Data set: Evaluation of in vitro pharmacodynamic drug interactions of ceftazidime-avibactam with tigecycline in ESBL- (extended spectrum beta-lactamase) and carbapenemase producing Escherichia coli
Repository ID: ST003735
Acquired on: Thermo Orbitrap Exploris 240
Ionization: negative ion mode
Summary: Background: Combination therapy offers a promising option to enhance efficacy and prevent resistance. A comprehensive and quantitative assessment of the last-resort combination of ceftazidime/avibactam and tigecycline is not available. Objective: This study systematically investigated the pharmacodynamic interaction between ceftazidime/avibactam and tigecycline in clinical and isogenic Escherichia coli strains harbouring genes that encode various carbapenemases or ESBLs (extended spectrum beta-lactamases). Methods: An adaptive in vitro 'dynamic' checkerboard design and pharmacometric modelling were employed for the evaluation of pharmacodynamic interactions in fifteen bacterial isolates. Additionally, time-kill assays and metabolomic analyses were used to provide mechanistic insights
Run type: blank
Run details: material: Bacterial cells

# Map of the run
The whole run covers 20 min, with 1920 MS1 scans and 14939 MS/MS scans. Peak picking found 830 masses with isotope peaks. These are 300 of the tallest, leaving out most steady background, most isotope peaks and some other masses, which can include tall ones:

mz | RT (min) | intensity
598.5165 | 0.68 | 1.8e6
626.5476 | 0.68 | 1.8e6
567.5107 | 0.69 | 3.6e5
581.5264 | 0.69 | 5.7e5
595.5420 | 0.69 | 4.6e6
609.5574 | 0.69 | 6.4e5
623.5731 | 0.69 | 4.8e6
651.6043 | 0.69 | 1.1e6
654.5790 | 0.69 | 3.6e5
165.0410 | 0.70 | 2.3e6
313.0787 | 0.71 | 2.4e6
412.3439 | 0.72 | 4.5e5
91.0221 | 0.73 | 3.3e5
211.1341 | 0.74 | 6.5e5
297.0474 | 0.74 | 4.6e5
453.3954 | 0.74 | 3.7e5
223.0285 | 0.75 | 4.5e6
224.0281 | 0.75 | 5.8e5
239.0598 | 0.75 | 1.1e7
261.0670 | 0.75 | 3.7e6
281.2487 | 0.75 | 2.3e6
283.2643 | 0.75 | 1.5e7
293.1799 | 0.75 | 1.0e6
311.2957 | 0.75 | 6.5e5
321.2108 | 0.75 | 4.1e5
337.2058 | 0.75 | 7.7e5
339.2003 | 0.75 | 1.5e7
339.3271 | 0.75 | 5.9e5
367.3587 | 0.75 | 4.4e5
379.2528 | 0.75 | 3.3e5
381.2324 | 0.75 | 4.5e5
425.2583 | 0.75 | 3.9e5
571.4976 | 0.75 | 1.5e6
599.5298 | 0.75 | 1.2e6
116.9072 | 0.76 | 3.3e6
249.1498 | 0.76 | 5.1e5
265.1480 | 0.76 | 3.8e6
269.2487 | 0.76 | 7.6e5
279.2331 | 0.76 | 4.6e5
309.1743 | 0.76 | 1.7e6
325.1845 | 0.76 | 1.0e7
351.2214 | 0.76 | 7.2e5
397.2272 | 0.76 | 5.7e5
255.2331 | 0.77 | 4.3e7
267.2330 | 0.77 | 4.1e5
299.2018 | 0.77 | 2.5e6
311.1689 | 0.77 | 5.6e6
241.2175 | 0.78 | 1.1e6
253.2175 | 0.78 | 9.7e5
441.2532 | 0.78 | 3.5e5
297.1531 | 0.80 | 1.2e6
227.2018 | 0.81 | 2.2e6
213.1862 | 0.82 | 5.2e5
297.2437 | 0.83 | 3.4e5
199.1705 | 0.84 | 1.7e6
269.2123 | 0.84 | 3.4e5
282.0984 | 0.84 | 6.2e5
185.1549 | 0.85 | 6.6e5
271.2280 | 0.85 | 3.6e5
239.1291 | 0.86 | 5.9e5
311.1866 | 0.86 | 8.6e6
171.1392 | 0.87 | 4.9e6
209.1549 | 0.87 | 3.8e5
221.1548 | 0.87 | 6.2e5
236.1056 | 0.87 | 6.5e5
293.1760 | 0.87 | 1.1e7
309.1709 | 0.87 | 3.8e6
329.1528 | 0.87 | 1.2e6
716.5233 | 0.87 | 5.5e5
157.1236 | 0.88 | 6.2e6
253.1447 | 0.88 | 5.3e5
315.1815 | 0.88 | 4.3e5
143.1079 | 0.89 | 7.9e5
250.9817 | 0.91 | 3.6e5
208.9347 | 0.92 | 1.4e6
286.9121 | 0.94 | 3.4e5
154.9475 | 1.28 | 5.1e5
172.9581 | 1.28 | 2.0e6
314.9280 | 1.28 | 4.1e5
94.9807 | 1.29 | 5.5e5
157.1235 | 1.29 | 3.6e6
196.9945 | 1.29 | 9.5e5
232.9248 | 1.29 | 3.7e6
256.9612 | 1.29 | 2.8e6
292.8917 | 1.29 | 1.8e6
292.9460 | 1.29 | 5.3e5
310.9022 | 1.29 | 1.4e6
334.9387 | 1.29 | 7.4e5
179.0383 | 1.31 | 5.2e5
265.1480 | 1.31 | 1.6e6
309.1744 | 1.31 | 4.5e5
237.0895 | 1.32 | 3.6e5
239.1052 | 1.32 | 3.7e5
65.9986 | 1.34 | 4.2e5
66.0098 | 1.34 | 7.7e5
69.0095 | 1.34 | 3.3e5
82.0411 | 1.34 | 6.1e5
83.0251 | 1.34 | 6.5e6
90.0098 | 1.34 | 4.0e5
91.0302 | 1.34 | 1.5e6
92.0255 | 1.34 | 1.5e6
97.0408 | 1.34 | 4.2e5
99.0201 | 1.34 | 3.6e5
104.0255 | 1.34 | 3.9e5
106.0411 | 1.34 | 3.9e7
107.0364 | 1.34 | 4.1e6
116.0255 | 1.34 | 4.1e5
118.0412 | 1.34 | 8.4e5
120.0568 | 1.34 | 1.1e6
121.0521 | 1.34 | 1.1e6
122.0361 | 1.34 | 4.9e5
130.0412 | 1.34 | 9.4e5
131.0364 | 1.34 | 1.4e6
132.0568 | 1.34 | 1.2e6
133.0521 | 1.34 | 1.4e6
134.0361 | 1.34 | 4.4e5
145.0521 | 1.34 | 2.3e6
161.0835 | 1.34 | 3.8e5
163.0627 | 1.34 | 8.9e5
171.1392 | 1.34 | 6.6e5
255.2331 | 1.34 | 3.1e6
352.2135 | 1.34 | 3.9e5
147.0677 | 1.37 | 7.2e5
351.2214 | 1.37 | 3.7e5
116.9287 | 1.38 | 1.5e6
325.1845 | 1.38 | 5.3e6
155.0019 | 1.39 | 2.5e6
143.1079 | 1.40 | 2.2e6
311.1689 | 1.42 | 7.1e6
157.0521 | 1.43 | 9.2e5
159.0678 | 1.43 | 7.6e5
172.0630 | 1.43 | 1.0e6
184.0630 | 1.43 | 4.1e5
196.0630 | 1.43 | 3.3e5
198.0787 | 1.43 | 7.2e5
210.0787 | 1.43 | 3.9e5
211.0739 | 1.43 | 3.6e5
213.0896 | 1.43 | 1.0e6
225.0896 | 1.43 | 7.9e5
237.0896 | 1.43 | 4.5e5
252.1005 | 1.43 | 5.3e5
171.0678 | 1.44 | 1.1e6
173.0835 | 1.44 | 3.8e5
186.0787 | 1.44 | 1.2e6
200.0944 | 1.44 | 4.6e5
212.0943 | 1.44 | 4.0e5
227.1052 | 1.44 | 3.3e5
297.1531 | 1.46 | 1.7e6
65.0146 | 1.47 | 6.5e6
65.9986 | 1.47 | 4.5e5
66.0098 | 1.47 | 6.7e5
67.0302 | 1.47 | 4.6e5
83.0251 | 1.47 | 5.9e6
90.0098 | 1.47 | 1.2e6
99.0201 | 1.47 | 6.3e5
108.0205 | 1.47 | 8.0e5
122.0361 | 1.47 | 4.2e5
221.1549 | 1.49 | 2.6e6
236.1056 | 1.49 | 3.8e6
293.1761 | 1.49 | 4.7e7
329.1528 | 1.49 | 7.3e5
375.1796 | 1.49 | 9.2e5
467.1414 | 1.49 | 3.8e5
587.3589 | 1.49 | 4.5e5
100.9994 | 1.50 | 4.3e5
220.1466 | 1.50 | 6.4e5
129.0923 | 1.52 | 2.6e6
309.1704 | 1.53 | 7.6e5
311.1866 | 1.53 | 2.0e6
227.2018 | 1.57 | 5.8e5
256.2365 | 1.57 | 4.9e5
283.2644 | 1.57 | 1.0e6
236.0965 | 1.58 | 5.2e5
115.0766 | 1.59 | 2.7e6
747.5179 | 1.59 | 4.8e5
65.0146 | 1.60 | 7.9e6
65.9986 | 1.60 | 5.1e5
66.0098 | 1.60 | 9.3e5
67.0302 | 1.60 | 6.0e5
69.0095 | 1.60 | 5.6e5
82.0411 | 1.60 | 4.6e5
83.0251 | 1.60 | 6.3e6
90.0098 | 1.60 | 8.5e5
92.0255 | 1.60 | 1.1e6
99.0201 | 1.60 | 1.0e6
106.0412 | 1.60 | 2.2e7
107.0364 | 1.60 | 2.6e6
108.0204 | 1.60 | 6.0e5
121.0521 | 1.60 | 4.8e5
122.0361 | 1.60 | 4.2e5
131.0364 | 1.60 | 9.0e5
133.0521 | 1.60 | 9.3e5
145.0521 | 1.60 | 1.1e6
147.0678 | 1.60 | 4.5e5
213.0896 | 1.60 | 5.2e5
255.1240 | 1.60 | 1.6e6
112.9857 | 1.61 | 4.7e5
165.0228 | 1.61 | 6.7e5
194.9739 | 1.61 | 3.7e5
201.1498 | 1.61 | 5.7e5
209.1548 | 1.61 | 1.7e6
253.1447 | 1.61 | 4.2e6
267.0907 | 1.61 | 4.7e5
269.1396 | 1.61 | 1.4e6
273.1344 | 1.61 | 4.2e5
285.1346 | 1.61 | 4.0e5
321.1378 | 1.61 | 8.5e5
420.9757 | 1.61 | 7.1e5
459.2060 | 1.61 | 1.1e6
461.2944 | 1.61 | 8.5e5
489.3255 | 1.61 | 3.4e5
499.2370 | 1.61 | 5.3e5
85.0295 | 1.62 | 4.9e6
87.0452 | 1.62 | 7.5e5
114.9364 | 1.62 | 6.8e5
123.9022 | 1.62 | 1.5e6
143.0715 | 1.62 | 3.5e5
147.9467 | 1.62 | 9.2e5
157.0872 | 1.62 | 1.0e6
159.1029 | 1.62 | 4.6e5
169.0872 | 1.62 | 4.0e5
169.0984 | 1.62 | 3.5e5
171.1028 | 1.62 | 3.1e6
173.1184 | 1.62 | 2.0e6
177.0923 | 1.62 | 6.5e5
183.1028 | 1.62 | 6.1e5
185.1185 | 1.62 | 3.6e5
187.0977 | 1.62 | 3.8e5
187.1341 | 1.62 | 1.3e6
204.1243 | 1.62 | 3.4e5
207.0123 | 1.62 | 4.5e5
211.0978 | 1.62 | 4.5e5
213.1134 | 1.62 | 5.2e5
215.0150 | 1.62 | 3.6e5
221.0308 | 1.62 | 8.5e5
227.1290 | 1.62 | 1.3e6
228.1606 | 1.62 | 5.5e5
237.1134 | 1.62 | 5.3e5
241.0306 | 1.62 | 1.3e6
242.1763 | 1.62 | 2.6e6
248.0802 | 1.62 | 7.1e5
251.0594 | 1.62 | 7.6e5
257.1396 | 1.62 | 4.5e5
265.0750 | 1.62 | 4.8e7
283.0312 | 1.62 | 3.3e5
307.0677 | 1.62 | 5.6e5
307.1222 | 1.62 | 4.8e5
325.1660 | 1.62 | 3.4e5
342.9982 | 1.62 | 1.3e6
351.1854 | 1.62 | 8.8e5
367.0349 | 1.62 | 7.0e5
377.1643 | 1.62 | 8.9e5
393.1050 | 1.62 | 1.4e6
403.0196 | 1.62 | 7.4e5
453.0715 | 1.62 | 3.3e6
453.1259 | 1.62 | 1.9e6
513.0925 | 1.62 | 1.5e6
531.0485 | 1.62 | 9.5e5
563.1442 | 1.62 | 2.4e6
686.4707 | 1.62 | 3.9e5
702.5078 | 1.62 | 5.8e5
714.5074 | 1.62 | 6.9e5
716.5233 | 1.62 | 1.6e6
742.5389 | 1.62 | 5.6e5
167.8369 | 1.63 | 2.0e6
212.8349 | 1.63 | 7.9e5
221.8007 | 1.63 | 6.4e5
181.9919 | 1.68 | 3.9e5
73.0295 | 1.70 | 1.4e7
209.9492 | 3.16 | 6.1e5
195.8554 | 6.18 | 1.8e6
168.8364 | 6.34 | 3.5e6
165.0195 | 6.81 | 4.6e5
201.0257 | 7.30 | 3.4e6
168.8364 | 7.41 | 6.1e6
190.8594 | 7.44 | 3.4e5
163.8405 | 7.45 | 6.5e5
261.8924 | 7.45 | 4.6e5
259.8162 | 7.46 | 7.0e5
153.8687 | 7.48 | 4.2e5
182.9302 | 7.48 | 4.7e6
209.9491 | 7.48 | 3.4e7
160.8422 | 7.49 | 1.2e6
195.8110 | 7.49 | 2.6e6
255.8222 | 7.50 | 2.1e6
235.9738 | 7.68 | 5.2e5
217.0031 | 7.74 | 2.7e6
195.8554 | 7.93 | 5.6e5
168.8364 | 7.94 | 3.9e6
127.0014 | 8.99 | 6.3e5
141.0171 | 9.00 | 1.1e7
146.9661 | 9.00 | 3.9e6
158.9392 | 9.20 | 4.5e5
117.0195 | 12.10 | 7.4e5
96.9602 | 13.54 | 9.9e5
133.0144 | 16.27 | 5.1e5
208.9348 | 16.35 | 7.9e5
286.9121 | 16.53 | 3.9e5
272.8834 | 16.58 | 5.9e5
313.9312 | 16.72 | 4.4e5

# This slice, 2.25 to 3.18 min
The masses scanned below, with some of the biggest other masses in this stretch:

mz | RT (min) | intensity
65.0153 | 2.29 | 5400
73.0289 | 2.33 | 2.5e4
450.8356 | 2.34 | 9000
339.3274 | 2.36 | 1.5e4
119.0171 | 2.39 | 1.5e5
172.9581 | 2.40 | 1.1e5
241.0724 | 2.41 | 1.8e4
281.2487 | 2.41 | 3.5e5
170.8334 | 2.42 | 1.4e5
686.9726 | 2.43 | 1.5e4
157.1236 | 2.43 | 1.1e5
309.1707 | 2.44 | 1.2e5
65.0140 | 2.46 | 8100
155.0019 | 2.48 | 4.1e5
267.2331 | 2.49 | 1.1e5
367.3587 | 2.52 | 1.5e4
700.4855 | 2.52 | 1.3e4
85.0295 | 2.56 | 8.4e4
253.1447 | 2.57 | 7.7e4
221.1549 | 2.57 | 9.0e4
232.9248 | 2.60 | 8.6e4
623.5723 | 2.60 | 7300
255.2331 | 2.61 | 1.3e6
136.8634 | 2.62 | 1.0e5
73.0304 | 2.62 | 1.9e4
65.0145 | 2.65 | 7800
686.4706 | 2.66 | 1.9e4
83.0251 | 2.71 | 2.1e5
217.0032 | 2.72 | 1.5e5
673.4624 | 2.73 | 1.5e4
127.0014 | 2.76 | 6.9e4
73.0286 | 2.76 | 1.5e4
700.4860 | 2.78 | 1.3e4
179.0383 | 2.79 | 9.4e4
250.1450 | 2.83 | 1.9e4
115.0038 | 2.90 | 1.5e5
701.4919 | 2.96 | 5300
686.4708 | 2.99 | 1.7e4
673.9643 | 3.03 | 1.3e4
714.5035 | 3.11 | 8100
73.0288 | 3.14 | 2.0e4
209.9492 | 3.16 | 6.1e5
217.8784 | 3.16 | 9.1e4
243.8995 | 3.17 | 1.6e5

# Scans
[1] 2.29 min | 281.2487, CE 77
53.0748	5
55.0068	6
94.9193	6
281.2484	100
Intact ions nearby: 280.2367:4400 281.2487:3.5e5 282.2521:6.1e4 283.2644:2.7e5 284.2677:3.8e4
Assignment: Composition C18H33O2-; not identified further. A better scan would help confirm this.

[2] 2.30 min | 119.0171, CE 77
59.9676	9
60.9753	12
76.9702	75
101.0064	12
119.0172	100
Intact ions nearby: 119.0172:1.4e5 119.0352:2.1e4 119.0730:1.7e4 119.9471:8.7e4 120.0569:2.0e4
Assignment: Ion formula probably C4H7O2S-. Estimated probability 0.51. Likely class: Sulfonyls.
Assigned peaks:
60.9753 CHOS- loss of C3H6O
76.9702 CHO2S- loss of C3H6
101.0064 C4H5OS- loss of H2O
119.0172 precursor

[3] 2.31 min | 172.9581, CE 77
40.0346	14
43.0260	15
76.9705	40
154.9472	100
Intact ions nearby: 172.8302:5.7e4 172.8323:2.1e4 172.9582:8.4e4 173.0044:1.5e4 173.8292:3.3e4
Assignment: Ion formula probably C2H5O5S2-. Estimated probability 0.72. The spectrum may be mixed.
Assigned peaks:
76.9705 CHO2S- loss of CH4O3S
154.9472 C2H3O4S2- loss of H2O

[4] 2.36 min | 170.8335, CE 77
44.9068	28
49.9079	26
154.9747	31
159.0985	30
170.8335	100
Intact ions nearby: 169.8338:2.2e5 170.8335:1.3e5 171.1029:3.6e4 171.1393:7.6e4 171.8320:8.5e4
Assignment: Likely inorganic or metal-containing ion. Estimated probability 0.65. The spectrum may be mixed.

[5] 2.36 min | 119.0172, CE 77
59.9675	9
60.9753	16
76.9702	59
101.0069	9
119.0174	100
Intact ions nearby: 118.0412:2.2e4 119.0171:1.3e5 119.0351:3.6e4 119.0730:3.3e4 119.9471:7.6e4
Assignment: Ion formula probably C4H7O2S-. Estimated probability 0.51. Likely class: Sulfonyls.
Assigned peaks:
60.9753 CHOS- loss of C3H6O
76.9702 CHO2S- loss of C3H6
101.0069 C4H5OS- loss of H2O
119.0174 precursor

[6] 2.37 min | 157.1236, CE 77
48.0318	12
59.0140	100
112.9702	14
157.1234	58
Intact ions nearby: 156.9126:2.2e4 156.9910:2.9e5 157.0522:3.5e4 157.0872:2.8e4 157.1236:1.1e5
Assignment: Ion formula probably C9H17O2-. Estimated probability 0.89. The spectrum may be mixed.
Possible structures for C9H18O2 [M-H]- (probability):
Heptyl acetate, CCCCCCCOC(C)=O: 25%
not listed: 75%
Assigned peaks:
59.0140 C2H3O2- loss of C7H14
157.1234 precursor

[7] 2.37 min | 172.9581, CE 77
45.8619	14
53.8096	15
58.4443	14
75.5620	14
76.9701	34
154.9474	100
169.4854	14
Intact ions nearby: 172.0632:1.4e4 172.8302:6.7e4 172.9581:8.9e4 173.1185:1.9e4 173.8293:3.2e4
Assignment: Ion formula probably C2H5O5S2-. A better scan would help confirm this. Estimated probability 0.71. The spectrum may be mixed.
Assigned peaks:
76.9701 CHO2S- loss of CH4O3S
154.9474 C2H3O4S2- loss of H2O

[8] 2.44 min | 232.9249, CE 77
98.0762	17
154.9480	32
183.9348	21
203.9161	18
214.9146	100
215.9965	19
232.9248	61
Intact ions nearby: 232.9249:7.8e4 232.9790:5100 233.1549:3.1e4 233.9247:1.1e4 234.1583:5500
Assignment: Likely inorganic or metal-containing ion. Estimated probability 0.65.

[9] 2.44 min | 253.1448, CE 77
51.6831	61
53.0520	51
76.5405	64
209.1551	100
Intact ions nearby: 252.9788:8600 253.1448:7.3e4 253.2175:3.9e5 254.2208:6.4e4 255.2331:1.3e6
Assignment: Ion formula probably C14H21O4-. A better scan would help confirm this. The spectrum may be mixed.

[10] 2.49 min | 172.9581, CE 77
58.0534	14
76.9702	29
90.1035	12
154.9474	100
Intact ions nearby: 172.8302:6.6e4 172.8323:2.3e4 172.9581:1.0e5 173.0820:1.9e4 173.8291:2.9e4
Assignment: Likely inorganic or metal-containing ion. Estimated probability 0.80. The spectrum may be mixed.

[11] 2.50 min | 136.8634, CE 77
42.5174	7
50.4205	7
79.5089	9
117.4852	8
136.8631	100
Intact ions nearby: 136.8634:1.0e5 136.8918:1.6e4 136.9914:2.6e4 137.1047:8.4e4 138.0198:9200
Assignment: Likely inorganic or metal-containing ion. A better scan would help confirm this. Estimated probability 0.78. The spectrum may be mixed.

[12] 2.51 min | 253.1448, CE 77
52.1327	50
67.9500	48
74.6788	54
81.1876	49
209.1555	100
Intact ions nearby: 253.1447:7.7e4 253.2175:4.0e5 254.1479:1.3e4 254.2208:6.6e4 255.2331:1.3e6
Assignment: Ion formula probably C14H21O4-. A better scan would help confirm this. The spectrum may be mixed.

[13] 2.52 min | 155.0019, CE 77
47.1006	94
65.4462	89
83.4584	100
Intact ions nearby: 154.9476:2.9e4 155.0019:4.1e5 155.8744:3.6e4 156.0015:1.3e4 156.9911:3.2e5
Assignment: Ion formula probably C3H7O5S-. A better scan would help confirm this. Much of the strong signal is not assigned to this ion.

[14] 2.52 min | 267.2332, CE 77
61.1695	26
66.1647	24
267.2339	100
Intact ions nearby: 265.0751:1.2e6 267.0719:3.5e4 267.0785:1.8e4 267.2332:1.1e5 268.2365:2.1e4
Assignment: Ion formula probably C17H31O2-. A better scan would help confirm this.

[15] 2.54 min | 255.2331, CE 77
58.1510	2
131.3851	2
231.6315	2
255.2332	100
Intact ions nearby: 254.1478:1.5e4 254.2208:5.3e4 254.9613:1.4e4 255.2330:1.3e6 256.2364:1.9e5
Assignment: Composition C16H31O2-; not identified further. A better scan would help confirm this.

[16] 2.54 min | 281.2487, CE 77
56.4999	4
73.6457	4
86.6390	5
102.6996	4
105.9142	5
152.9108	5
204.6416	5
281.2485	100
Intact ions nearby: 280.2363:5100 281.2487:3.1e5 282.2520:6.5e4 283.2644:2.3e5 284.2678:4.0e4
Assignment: Composition C18H33O2-; not identified further. A better scan would help confirm this.

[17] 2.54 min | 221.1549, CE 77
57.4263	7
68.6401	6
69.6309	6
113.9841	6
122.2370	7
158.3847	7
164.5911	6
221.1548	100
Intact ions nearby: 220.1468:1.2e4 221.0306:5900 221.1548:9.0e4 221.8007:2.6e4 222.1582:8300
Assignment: Composition C14H21O2-; not identified further. May be an in-source fragment.

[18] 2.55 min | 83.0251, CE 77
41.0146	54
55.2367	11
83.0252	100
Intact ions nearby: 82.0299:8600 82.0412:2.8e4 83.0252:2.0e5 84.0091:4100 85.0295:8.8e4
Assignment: Ion C3H3N2O-, likely [M-H]- of C3H4N2O; structure open. A better scan would help confirm this. Estimated probability 0.73.
Possible structures for C3H4N2O [M-H]- (probability):
Cyanoacetamide, N#CCC(N)=O: 26%
1,3-Dihydroimidazol-2-one, O=c1[nH]cc[nH]1: 5%
not listed: 69%

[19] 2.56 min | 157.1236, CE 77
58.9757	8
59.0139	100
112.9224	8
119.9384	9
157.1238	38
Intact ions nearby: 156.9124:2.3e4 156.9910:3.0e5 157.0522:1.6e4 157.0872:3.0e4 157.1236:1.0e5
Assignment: Ion formula probably C9H17O2-. Estimated probability 0.68. The spectrum may be mixed.
Possible structures for C9H18O2 [M-H]- (probability):
Heptyl acetate, CCCCCCCOC(C)=O: 25%
not listed: 75%
Assigned peaks:
59.0139 C2H3O2- loss of C7H14
157.1238 precursor

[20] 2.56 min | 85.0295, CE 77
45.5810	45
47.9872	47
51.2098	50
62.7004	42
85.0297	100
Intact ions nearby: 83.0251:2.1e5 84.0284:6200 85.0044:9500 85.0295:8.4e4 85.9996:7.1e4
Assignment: Composition C4H5O2-; not identified further. May be an in-source fragment. Much of the strong signal is not assigned to this ion.

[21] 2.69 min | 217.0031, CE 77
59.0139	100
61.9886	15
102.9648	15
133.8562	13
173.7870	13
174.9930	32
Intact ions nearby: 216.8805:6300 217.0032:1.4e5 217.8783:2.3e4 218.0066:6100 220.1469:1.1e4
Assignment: Neutral losses: C2H2O to 174.9930. Candidate ion formulas, none certain: C4H11O6P2-, score 0.58; C5H5N4O4S-, score 0.11. If C4H11O6P2-: fragments: 174.9930 C2H9O5P2-, 59.0139 C2H3O2-.

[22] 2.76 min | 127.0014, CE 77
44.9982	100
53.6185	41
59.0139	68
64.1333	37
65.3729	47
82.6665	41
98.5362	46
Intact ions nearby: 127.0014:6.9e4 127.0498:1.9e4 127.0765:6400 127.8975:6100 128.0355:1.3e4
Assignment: Reads as salt cluster ion (C3H4O4Na-). Estimated probability 0.97.

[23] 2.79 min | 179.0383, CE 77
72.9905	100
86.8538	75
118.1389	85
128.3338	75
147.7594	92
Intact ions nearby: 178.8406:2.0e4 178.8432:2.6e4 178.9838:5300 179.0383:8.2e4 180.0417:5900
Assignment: Ion formula probably C6H11O4S-. This ion alone may not settle the call. Much of the strong signal is not assigned to this ion.

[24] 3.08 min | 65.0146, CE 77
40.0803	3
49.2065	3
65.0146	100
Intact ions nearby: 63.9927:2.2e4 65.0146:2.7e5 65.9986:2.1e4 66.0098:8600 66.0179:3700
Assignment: Ion formula probably C3HN2-. A better scan would help confirm this.

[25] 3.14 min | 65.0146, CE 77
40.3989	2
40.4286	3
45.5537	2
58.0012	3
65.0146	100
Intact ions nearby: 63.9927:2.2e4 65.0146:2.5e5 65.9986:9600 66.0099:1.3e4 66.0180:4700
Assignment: Ion formula probably C3HN2-. A better scan would help confirm this.

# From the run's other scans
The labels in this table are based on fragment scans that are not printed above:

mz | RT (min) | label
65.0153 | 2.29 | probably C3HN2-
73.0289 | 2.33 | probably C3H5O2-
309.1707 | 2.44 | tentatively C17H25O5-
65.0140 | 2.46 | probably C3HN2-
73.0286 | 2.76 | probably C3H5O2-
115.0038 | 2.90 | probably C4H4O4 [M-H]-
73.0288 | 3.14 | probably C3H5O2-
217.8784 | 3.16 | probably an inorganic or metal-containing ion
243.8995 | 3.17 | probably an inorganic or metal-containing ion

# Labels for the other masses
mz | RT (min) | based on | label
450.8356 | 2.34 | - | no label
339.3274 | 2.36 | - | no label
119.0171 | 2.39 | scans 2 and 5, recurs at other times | tentatively C4H7O2S- (perhaps background, or a peak's tail)
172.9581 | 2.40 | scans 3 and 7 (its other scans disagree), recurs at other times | tentatively C2H5O5S2- (the spectrum may be mixed) (perhaps background, or a peak's tail)
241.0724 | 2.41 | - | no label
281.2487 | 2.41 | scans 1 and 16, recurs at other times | probably C18H33O2- (perhaps background, or a peak's tail)
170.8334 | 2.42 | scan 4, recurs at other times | probably an inorganic or metal-containing ion (perhaps background, or a peak's tail)
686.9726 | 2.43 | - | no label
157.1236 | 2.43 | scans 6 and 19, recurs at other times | tentatively C9H17O2- (the spectrum may be mixed) (perhaps background, or a peak's tail)
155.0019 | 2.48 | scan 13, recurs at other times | tentatively C3H7O5S- (the spectrum may be mixed) (perhaps background, or a peak's tail)
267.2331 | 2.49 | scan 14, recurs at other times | tentatively C17H31O2- (perhaps background, or a peak's tail)
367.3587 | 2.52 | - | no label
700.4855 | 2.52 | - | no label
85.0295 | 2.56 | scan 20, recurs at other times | probably C4H5O2- (the spectrum may be mixed) (perhaps background, or a peak's tail)
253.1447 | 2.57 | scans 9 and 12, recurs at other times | tentatively C14H21O4- (the spectrum may be mixed) (perhaps background, or a peak's tail)
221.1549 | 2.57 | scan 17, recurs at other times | probably C14H21O2- (perhaps background, or a peak's tail)
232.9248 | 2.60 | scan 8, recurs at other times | probably an inorganic or metal-containing ion (perhaps background, or a peak's tail)
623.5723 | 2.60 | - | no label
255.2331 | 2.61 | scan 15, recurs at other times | probably C16H31O2- (perhaps background, or a peak's tail)
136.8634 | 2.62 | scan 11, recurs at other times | probably an inorganic or metal-containing ion (perhaps background, or a peak's tail)
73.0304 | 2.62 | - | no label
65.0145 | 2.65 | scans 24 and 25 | tentatively C3HN2-
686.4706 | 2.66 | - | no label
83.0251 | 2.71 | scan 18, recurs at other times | probably C3H4N2O [M-H]- (perhaps background, or a peak's tail)
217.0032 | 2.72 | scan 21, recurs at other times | no label (perhaps background, or a peak's tail)
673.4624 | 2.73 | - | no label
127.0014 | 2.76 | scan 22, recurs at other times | probably a salt cluster ion (perhaps background, or a peak's tail)
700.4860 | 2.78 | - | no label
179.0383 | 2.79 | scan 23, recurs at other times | tentatively C6H11O4S- (the spectrum may be mixed) (perhaps background, or a peak's tail)
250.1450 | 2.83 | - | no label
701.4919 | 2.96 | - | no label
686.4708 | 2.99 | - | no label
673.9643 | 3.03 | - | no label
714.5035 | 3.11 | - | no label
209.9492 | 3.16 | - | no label